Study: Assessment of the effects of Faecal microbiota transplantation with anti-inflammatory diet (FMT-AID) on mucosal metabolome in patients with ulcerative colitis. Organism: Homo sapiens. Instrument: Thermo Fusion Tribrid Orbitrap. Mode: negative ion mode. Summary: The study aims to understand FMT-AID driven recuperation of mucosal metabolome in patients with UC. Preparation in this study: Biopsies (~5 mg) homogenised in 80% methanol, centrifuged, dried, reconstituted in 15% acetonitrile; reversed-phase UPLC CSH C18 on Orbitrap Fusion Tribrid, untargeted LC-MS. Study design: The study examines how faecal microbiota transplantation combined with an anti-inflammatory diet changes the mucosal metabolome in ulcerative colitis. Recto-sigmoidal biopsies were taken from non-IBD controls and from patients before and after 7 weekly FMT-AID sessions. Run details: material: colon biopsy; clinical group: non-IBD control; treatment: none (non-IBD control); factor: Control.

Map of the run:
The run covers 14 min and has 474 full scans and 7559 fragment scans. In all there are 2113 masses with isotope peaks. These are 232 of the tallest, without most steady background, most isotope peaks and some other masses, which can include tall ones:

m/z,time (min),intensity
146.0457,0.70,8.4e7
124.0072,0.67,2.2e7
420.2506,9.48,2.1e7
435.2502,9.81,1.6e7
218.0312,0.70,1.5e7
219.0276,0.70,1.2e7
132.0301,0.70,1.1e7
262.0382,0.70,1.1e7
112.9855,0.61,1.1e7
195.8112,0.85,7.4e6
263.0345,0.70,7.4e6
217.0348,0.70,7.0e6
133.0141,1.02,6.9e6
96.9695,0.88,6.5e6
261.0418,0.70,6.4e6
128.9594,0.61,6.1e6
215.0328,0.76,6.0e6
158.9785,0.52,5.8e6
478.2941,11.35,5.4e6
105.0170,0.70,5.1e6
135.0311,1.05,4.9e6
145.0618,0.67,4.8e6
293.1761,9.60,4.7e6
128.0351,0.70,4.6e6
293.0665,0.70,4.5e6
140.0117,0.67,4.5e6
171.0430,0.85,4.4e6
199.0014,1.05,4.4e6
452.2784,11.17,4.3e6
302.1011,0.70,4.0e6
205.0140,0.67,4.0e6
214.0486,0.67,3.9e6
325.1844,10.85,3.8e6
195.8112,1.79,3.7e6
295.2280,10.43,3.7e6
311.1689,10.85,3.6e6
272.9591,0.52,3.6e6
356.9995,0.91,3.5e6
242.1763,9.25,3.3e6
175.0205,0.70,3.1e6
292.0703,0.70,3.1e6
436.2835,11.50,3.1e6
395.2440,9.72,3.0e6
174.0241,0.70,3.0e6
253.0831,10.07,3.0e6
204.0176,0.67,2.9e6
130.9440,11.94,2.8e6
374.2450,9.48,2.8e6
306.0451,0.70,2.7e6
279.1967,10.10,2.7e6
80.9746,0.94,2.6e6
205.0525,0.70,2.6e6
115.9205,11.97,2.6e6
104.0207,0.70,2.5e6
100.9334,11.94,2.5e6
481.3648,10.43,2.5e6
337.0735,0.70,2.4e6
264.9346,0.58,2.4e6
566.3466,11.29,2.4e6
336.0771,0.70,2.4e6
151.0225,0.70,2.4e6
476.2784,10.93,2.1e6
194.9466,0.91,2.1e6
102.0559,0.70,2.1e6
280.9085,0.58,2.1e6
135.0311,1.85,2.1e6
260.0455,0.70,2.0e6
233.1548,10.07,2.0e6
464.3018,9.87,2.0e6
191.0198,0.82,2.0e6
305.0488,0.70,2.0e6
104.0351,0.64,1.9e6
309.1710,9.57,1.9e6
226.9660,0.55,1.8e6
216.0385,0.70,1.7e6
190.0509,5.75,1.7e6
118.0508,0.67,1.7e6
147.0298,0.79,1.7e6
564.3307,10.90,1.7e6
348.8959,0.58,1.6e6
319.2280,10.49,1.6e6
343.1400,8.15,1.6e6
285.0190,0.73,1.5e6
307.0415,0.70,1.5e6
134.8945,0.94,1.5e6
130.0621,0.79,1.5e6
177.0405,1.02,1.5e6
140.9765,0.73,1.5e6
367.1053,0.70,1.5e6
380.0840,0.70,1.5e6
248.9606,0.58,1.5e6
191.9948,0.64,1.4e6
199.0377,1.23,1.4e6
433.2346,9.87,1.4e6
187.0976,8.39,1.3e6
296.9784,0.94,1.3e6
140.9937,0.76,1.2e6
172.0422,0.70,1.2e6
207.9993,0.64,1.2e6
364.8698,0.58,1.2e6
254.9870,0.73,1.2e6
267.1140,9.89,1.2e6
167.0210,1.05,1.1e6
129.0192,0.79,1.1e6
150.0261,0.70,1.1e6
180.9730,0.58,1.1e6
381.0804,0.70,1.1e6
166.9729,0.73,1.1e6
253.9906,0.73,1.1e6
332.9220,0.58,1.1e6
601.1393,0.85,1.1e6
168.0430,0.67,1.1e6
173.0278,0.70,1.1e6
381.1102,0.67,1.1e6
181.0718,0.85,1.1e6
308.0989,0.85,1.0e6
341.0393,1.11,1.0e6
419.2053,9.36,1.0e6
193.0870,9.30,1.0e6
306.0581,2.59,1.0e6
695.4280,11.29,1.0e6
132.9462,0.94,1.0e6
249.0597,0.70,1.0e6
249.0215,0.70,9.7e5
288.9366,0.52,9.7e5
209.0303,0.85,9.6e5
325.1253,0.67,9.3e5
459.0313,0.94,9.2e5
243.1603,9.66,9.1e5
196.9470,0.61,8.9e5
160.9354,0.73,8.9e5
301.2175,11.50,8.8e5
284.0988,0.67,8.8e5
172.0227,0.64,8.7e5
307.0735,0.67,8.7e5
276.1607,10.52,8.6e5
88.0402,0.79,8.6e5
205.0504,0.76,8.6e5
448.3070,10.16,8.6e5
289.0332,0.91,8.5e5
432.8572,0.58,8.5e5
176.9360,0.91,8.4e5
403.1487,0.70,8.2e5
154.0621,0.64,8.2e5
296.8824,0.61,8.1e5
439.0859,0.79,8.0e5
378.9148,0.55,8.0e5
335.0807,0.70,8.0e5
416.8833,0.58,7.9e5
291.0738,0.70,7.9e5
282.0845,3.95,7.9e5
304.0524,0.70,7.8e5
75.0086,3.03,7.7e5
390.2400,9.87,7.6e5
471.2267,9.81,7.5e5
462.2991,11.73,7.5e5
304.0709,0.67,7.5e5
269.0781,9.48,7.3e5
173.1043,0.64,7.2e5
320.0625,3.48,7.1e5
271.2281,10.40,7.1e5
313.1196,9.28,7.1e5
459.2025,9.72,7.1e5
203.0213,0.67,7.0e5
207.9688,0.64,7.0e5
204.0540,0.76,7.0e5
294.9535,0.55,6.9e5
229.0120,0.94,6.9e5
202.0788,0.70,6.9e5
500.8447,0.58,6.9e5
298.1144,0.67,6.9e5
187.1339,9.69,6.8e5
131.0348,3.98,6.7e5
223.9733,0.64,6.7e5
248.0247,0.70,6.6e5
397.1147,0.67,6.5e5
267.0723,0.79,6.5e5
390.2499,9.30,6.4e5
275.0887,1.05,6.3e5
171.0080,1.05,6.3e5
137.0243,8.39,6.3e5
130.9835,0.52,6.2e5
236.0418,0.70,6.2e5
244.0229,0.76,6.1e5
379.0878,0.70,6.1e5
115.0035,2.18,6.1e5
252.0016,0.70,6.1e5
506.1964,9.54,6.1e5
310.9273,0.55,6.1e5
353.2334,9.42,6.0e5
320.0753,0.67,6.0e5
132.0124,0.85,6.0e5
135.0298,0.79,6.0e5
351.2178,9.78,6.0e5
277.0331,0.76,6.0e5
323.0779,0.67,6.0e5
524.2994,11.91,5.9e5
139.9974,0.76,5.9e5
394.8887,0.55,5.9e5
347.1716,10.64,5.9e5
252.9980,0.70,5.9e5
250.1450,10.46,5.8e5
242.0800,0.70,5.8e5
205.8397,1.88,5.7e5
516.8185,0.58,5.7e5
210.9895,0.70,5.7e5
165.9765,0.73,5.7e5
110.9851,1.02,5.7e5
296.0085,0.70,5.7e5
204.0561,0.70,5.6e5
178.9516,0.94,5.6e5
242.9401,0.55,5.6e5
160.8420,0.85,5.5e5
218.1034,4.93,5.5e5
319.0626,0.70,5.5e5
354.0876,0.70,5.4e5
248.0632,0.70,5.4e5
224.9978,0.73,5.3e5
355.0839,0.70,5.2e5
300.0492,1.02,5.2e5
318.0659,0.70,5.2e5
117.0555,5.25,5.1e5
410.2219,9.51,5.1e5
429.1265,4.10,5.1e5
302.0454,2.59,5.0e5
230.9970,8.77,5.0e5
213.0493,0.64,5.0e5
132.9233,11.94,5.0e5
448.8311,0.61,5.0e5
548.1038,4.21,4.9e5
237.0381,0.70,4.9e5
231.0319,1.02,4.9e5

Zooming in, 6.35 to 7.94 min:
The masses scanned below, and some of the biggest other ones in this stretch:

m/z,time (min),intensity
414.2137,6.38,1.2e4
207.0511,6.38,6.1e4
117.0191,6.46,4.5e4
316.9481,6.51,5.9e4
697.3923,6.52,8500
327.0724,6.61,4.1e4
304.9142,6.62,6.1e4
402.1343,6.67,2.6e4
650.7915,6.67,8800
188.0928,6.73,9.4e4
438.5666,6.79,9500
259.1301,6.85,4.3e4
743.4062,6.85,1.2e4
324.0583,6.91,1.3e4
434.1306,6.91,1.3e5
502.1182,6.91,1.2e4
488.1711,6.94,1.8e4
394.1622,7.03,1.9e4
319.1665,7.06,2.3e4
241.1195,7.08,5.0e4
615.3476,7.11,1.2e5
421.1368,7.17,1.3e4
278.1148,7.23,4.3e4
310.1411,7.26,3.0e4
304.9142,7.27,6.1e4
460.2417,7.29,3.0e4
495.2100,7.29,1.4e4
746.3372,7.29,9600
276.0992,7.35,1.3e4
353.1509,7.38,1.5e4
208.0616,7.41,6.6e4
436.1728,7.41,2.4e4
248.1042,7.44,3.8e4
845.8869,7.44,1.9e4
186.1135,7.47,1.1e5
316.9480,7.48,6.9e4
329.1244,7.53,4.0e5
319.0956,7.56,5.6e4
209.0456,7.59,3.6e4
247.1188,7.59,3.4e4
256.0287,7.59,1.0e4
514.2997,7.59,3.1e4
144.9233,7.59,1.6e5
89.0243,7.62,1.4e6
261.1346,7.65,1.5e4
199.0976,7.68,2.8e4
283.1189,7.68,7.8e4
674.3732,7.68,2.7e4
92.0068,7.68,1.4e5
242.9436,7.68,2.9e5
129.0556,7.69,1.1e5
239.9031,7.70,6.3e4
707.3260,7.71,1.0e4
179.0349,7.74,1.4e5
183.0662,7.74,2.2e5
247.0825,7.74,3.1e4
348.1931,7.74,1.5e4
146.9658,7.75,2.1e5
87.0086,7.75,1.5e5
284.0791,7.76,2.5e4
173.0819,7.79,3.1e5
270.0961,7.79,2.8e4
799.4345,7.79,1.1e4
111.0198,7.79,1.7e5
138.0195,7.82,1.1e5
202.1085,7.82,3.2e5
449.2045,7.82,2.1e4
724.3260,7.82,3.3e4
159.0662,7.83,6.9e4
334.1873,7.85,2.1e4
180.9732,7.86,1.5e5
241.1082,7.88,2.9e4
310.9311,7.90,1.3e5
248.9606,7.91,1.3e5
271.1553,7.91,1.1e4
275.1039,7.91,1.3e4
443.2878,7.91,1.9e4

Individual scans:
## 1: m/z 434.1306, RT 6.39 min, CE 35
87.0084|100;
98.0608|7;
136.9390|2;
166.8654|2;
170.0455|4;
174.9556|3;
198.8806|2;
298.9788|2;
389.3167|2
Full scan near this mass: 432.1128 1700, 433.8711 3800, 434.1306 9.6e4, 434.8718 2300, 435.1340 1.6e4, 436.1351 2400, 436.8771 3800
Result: Best ion formula, uncertain: C17H24NO12-. (p = 0.72).
Chance of each structure for C17H25NO12 [M-H]-: CC(=O)NC1C(O)CC(O)(C(=O)O)OC1C(OC(C)=O)C(COC(C)=O)OC(C)=O: 0.33; other: 0.67
Fragment ions: 87.0084 C3H3O3-; 98.0608 C5H8NO-; 170.0455 C7H8NO4-

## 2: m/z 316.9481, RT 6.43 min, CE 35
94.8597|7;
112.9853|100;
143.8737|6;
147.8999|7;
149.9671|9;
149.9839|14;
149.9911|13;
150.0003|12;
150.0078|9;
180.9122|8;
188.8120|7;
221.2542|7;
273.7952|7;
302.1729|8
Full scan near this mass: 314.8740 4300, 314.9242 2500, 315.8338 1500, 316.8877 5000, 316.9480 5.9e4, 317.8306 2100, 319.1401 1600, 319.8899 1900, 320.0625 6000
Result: Likely inorganic or metal-containing ion. (p = 0.80)

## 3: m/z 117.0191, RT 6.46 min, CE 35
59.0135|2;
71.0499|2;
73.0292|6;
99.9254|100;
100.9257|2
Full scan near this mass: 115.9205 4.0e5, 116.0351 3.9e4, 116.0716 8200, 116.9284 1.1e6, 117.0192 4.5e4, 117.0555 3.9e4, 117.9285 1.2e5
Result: Composition C4H5O4-; not identified further. Some main peaks are unassigned, so the spectrum may be mixed. The spectrum may be mixed.

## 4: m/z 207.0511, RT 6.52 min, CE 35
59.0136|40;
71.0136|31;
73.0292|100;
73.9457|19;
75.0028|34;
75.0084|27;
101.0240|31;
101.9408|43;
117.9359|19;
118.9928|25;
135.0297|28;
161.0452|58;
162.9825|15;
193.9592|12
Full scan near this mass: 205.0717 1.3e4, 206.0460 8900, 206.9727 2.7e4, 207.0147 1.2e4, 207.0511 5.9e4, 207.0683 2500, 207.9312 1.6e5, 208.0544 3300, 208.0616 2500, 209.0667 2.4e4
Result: Composition C7H11O7-; not identified further. (p = 0.99).
Fragment ions: 59.0136 C2H3O2-; 71.0136 C3H3O2-; 73.0292 C3H5O2-; 75.0084 C2H3O3-; 101.0240 C4H5O3-; 135.0297 C4H7O5-; 161.0452 C6H9O5-

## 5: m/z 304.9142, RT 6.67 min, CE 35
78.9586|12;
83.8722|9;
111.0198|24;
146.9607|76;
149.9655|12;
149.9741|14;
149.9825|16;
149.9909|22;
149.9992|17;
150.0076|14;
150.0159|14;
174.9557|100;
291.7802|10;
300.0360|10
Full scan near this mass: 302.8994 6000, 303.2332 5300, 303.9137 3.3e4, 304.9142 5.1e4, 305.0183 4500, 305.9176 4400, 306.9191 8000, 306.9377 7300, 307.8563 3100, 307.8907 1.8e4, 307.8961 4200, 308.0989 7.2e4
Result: Likely inorganic or metal-containing ion. (p = 0.80)

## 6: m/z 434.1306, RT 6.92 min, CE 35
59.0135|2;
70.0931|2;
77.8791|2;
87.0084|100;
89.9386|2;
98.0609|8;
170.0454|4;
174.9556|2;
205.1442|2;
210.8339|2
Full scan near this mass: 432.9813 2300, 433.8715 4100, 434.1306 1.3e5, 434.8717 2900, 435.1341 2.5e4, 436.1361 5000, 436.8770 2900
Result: Best ion formula, uncertain: C17H24NO12-. (p = 0.72).
Chance of each structure for C17H25NO12 [M-H]-: CC(=O)NC1C(O)CC(O)(C(=O)O)OC1C(OC(C)=O)C(COC(C)=O)OC(C)=O: 0.33; other: 0.67
Fragment ions: 87.0084 C3H3O3-; 98.0609 C5H8NO-; 170.0454 C7H8NO4-

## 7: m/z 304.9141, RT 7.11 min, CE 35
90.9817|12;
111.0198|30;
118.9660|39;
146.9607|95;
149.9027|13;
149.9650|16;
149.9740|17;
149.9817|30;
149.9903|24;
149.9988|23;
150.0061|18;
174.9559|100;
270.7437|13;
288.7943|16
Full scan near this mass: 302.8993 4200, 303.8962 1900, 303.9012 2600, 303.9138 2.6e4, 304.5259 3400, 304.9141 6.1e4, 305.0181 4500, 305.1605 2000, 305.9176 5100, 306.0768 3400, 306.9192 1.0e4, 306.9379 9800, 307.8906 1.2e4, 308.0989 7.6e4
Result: Likely inorganic or metal-containing ion. (p = 0.80)

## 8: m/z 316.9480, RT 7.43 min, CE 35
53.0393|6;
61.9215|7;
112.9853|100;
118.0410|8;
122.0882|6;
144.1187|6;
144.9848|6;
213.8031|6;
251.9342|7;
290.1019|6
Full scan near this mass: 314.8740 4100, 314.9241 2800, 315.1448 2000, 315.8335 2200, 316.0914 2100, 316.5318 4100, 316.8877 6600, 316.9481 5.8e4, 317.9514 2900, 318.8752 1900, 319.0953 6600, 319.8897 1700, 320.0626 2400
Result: Likely inorganic or metal-containing ion. (p = 0.65)

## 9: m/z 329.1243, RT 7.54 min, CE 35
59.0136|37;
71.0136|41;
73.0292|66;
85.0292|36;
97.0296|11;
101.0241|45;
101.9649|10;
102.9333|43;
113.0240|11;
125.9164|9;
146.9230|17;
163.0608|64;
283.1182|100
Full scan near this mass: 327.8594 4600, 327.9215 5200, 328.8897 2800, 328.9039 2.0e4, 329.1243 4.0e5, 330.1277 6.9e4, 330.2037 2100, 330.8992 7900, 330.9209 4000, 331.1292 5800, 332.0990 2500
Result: Composition C15H21O8-; not identified further. (p = 1.00).
Fragment ions: 59.0136 C2H3O2-; 71.0136 C3H3O2-; 73.0292 C3H5O2-; 85.0292 C4H5O2-; 97.0296 C5H5O2-; 101.0241 C4H5O3-; 113.0240 C5H5O3-; 163.0608 C6H11O5-; 283.1182 C14H19O6-

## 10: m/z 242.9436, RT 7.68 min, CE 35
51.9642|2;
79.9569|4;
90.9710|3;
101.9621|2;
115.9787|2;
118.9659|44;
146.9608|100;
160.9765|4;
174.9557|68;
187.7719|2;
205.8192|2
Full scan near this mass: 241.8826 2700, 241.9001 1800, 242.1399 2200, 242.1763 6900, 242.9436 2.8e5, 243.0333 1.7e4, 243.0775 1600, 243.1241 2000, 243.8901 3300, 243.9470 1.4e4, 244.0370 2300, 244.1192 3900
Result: Likely inorganic or metal-containing ion. (p = 0.80)

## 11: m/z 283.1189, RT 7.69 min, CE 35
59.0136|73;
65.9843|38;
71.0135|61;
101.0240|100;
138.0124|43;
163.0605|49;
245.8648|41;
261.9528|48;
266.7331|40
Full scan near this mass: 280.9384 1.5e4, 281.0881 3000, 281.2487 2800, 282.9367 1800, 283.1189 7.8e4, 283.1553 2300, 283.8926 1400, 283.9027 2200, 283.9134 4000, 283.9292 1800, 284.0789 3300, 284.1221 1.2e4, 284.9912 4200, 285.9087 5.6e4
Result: Composition C14H19O6-; not identified further. (p = 0.93).
Fragment ions: 59.0136 C2H3O2-; 71.0135 C3H3O2-; 101.0240 C4H5O3-; 163.0605 C6H11O5-

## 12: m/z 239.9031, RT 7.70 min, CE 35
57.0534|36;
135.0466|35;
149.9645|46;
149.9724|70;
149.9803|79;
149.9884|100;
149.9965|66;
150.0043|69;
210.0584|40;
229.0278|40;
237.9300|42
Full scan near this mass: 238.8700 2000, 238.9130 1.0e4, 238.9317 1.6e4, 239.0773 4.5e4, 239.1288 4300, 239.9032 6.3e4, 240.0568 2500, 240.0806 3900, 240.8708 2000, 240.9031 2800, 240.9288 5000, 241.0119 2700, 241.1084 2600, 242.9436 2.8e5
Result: Best ion formula, uncertain: C6HCl3NO3-. A better scan would help confirm this. Some main peaks are unassigned, so the spectrum may be mixed.

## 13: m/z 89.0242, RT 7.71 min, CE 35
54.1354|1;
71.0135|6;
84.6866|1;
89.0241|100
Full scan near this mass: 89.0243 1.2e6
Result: [M-H]- of C3H6O3; best candidate, uncertain: Lactic acid, CC(O)C(=O)O. A better scan would help confirm this. (p = 0.52).
Chance of each structure for C3H6O3 [M-H]-: Lactic acid, CC(O)C(=O)O: 0.52; Dihydroxyacetone, O=C(CO)CO: 0.11; other: 0.37
Fragment ions: 71.0135 C3H3O2-; 89.0241 C3H5O3- precursor

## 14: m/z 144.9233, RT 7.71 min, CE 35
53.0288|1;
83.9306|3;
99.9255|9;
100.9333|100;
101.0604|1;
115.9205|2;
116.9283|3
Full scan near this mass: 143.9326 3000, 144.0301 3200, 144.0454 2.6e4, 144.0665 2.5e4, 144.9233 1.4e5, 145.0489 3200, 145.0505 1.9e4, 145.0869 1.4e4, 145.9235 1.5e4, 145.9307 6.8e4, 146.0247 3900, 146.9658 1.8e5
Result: Likely inorganic or metal-containing ion. (p = 0.80)

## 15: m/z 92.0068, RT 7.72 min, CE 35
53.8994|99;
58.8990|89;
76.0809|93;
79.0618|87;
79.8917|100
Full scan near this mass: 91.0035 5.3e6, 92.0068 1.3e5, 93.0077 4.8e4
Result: Likely inorganic or metal-containing ion. (p = 0.65)

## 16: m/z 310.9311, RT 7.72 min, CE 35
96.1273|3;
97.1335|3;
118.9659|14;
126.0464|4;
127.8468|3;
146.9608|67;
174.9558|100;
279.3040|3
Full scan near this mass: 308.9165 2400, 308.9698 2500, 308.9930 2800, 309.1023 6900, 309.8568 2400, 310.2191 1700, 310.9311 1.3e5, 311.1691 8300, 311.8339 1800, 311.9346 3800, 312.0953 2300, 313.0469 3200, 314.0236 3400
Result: Likely inorganic or metal-containing ion. (p = 0.80)

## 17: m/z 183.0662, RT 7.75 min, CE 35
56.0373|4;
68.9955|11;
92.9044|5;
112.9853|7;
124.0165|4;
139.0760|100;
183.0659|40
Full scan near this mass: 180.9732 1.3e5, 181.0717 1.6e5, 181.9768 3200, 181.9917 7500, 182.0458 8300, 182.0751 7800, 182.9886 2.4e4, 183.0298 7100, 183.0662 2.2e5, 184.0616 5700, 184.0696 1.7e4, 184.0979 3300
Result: C9H11O4-; most likely C9H12O4 as [M-H]-. No structure assigned. (p = 0.99).
Chance of each structure for C9H12O4 [M-H]-: bicyclo[2.2.1]heptane-2,3-dicarboxylic acid, O=C(O)C1C2CCC(C2)C1C(=O)O: 0.21; 1-methylcyclohex-4-ene-1,2-dicarboxylic acid, CC1(C(=O)O)CC=CCC1C(=O)O: 0.03; other: 0.76
Fragment ions: 139.0760 C8H11O2-; 183.0659 C9H11O4- precursor

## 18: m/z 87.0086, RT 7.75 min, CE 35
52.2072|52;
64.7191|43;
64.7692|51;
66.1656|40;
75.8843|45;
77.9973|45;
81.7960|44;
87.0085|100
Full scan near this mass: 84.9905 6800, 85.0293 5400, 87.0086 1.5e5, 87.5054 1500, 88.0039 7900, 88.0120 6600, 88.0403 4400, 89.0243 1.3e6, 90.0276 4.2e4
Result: Best ion formula, uncertain: C3H3O3-. A better scan would help confirm this. Some main peaks are unassigned, so the spectrum may be mixed.

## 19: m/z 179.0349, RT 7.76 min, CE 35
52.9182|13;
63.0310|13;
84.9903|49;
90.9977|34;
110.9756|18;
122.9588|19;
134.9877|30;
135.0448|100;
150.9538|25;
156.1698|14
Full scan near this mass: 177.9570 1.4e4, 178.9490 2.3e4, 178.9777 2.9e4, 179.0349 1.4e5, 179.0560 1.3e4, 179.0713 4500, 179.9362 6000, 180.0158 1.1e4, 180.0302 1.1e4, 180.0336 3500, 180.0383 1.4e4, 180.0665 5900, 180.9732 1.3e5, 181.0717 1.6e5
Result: C9H7O4-; most likely C9H8O4 as [M-H]-. No structure assigned. Some main peaks are unassigned, so the spectrum may be mixed.

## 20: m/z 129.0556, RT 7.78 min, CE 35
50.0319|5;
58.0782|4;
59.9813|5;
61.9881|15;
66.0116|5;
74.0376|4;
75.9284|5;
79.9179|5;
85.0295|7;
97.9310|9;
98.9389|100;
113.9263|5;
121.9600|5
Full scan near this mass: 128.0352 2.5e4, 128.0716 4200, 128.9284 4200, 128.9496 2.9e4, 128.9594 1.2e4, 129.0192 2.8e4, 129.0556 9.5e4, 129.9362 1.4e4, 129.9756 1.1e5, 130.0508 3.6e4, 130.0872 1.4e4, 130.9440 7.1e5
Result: Best ion formula, uncertain: C6H9O3-. Possibly formed in the source. Some main peaks are unassigned, so the spectrum may be mixed.

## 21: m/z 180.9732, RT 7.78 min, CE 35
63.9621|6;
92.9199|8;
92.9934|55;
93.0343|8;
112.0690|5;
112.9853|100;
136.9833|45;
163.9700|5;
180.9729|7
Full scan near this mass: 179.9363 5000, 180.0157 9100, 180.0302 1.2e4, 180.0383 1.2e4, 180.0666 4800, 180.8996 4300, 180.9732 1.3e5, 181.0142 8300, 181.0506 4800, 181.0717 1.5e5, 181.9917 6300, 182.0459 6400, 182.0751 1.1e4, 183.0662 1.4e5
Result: [M-H+HCOONa]- of C2HF3O2, probably Trifluoroacetic acid, O=C(O)C(F)(F)F. (p = 0.77) Likely class: Carboxylic acids and derivatives. Another ion of the same compound would help confirm this. The spectrum may be mixed.
Fragment ions: 112.9853 C2F3O2-; 136.9833 C2HF3NaO2-; 180.9729 C3HF3NaO4- precursor

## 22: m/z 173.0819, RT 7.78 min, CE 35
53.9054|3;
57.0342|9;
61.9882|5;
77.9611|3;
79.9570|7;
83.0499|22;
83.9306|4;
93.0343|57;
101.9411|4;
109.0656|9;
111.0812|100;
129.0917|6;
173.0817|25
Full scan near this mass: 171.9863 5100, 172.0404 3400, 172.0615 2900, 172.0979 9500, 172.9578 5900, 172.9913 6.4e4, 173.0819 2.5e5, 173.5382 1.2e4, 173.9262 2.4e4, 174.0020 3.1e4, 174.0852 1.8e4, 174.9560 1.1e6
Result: [M-H]- of C8H14O4, probably Suberic acid, O=C(O)CCCCCCC(=O)O. (p = 0.80).
Chance of each structure for C8H14O4 [M-H]-: Suberic acid, O=C(O)CCCCCCC(=O)O: 0.80; other: 0.20
Fragment ions: 57.0342 C3H5O-; 83.0499 C5H7O-; 93.0343 C6H5O-; 109.0656 C7H9O-; 111.0812 C7H11O-; 129.0917 C7H13O2-; 173.0817 C8H13O4- precursor

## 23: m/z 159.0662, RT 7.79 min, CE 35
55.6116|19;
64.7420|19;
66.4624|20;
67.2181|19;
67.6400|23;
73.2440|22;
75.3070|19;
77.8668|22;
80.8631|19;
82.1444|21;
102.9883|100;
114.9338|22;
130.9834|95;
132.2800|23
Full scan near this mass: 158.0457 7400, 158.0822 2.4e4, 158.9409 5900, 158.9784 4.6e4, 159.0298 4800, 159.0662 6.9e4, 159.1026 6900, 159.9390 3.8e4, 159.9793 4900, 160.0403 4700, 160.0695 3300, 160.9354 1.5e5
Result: Best ion formula, uncertain: C7H11O4-. A better scan would help confirm this. Some main peaks are unassigned, so the spectrum may be mixed. The spectrum may be mixed.

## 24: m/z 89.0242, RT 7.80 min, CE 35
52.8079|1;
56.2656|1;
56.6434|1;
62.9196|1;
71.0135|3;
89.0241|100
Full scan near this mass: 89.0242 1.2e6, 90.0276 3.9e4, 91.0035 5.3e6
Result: Composition C3H5O3-; not identified further.

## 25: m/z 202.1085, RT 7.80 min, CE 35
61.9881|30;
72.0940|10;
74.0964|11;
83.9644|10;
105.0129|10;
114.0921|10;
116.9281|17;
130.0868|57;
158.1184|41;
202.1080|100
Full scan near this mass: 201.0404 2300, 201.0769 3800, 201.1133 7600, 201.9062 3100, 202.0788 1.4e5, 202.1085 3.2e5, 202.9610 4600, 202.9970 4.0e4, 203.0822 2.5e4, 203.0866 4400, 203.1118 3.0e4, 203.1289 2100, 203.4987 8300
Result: Composition C9H16NO4-; not identified further. (p = 1.00). Likely class: Carboxylic acids and derivatives.
Fragment ions: 74.0964 C4H12N-; 114.0921 C6H12NO-; 130.0868 C6H12NO2-; 158.1184 C8H16NO2-; 202.1080 C9H16NO4- precursor

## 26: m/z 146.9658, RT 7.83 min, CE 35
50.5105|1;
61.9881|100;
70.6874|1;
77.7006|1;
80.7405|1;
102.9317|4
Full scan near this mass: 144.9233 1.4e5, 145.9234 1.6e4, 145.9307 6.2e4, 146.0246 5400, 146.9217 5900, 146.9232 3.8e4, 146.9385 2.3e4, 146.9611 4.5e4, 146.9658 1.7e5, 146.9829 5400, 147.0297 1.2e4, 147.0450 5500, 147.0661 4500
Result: Likely inorganic or metal-containing ion. A better scan would help confirm this. (p = 0.78)

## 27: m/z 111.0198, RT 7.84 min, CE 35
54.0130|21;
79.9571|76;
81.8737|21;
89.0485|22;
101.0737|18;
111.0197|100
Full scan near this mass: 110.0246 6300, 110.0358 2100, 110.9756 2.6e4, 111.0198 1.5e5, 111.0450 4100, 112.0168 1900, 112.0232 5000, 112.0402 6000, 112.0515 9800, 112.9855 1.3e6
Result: Best ion formula, uncertain: C4H3N2O2-. A better scan would help confirm this. Some main peaks are unassigned, so the spectrum may be mixed.

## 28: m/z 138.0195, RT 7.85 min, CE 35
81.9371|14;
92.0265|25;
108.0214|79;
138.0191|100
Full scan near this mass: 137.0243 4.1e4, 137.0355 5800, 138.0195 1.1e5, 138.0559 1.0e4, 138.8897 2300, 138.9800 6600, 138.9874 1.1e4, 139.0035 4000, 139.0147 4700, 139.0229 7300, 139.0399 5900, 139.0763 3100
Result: C6H4NO3-; most likely C6H5NO3 as [M-H]-. No structure assigned.

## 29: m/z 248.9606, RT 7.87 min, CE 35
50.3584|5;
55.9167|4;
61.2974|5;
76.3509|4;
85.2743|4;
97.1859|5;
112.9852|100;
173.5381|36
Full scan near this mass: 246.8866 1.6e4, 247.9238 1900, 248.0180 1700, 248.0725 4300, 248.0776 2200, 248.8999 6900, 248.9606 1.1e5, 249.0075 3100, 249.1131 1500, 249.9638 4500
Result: Likely inorganic or metal-containing ion. A better scan would help confirm this. (p = 0.78)

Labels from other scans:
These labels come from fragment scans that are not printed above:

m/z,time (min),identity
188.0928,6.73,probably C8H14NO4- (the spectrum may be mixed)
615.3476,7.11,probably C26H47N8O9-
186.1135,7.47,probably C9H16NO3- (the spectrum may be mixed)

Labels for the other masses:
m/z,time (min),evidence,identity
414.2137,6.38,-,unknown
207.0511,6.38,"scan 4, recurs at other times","C7H11O7- (perhaps background, or a peak's tail)"
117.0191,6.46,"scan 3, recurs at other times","probably C4H5O4- (the spectrum may be mixed) (perhaps background, or a peak's tail)"
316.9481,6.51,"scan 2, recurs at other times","probably an inorganic or metal-containing ion (perhaps background, or a peak's tail)"
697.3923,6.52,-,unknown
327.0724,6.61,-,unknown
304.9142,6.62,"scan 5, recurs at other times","probably an inorganic or metal-containing ion (perhaps background, or a peak's tail)"
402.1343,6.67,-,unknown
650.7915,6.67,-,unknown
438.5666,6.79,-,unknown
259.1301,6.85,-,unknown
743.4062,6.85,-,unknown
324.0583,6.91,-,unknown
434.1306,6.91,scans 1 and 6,tentatively C17H24NO12-
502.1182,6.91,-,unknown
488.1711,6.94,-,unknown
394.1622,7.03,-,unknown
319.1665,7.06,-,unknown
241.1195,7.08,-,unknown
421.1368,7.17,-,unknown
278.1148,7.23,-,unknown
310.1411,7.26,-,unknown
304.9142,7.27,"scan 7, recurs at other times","probably an inorganic or metal-containing ion (perhaps background, or a peak's tail)"
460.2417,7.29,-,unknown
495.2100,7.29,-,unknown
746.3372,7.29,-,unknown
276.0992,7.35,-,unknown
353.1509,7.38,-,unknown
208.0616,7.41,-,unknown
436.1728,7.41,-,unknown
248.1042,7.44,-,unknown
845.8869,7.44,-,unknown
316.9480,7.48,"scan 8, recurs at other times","probably an inorganic or metal-containing ion (perhaps background, or a peak's tail)"
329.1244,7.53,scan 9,C15H21O8-
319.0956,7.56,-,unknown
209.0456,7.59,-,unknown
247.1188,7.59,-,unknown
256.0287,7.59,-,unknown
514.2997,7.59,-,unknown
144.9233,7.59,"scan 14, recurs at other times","probably an inorganic or metal-containing ion (perhaps background, or a peak's tail)"
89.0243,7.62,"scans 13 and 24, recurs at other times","tentatively Lactic acid, C3H6O3 [M-H]- (perhaps background, or a peak's tail)"
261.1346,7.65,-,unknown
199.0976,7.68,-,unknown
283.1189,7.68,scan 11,C14H19O6-
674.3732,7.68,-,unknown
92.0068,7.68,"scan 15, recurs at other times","probably an inorganic or metal-containing ion (perhaps background, or a peak's tail)"
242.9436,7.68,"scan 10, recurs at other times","probably an inorganic or metal-containing ion (perhaps background, or a peak's tail)"
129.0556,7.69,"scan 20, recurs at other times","tentatively C6H9O3- (the spectrum may be mixed) (perhaps background, or a peak's tail)"
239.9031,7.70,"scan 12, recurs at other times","tentatively C6HCl3NO3- (the spectrum may be mixed) (perhaps background, or a peak's tail)"
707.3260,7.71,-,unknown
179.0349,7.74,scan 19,probably C9H8O4 [M-H]- (the spectrum may be mixed)
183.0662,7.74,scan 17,probably C9H12O4 [M-H]-
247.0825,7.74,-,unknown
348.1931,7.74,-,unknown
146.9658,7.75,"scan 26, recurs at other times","probably an inorganic or metal-containing ion (perhaps background, or a peak's tail)"
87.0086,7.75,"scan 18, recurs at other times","tentatively C3H3O3- (the spectrum may be mixed) (perhaps background, or a peak's tail)"
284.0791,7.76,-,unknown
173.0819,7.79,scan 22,"likely Suberic acid, C8H14O4 [M-H]-"
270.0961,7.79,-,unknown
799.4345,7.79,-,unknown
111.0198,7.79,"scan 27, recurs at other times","tentatively C4H3N2O2- (the spectrum may be mixed) (perhaps background, or a peak's tail)"
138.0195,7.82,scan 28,probably C6H5NO3 [M-H]-
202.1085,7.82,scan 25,C9H16NO4-
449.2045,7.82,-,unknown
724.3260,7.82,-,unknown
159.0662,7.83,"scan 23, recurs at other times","tentatively C7H11O4- (the spectrum may be mixed) (perhaps background, or a peak's tail)"
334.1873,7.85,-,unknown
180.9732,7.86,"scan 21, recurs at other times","likely Trifluoroacetic acid, C2HF3O2 [M-H+HCOONa]- (the spectrum may be mixed), usually a lab contaminant (perhaps background, or a peak's tail)"
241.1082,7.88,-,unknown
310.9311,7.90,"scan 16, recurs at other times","probably an inorganic or metal-containing ion (perhaps background, or a peak's tail)"
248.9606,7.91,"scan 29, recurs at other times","probably an inorganic or metal-containing ion (perhaps background, or a peak's tail)"
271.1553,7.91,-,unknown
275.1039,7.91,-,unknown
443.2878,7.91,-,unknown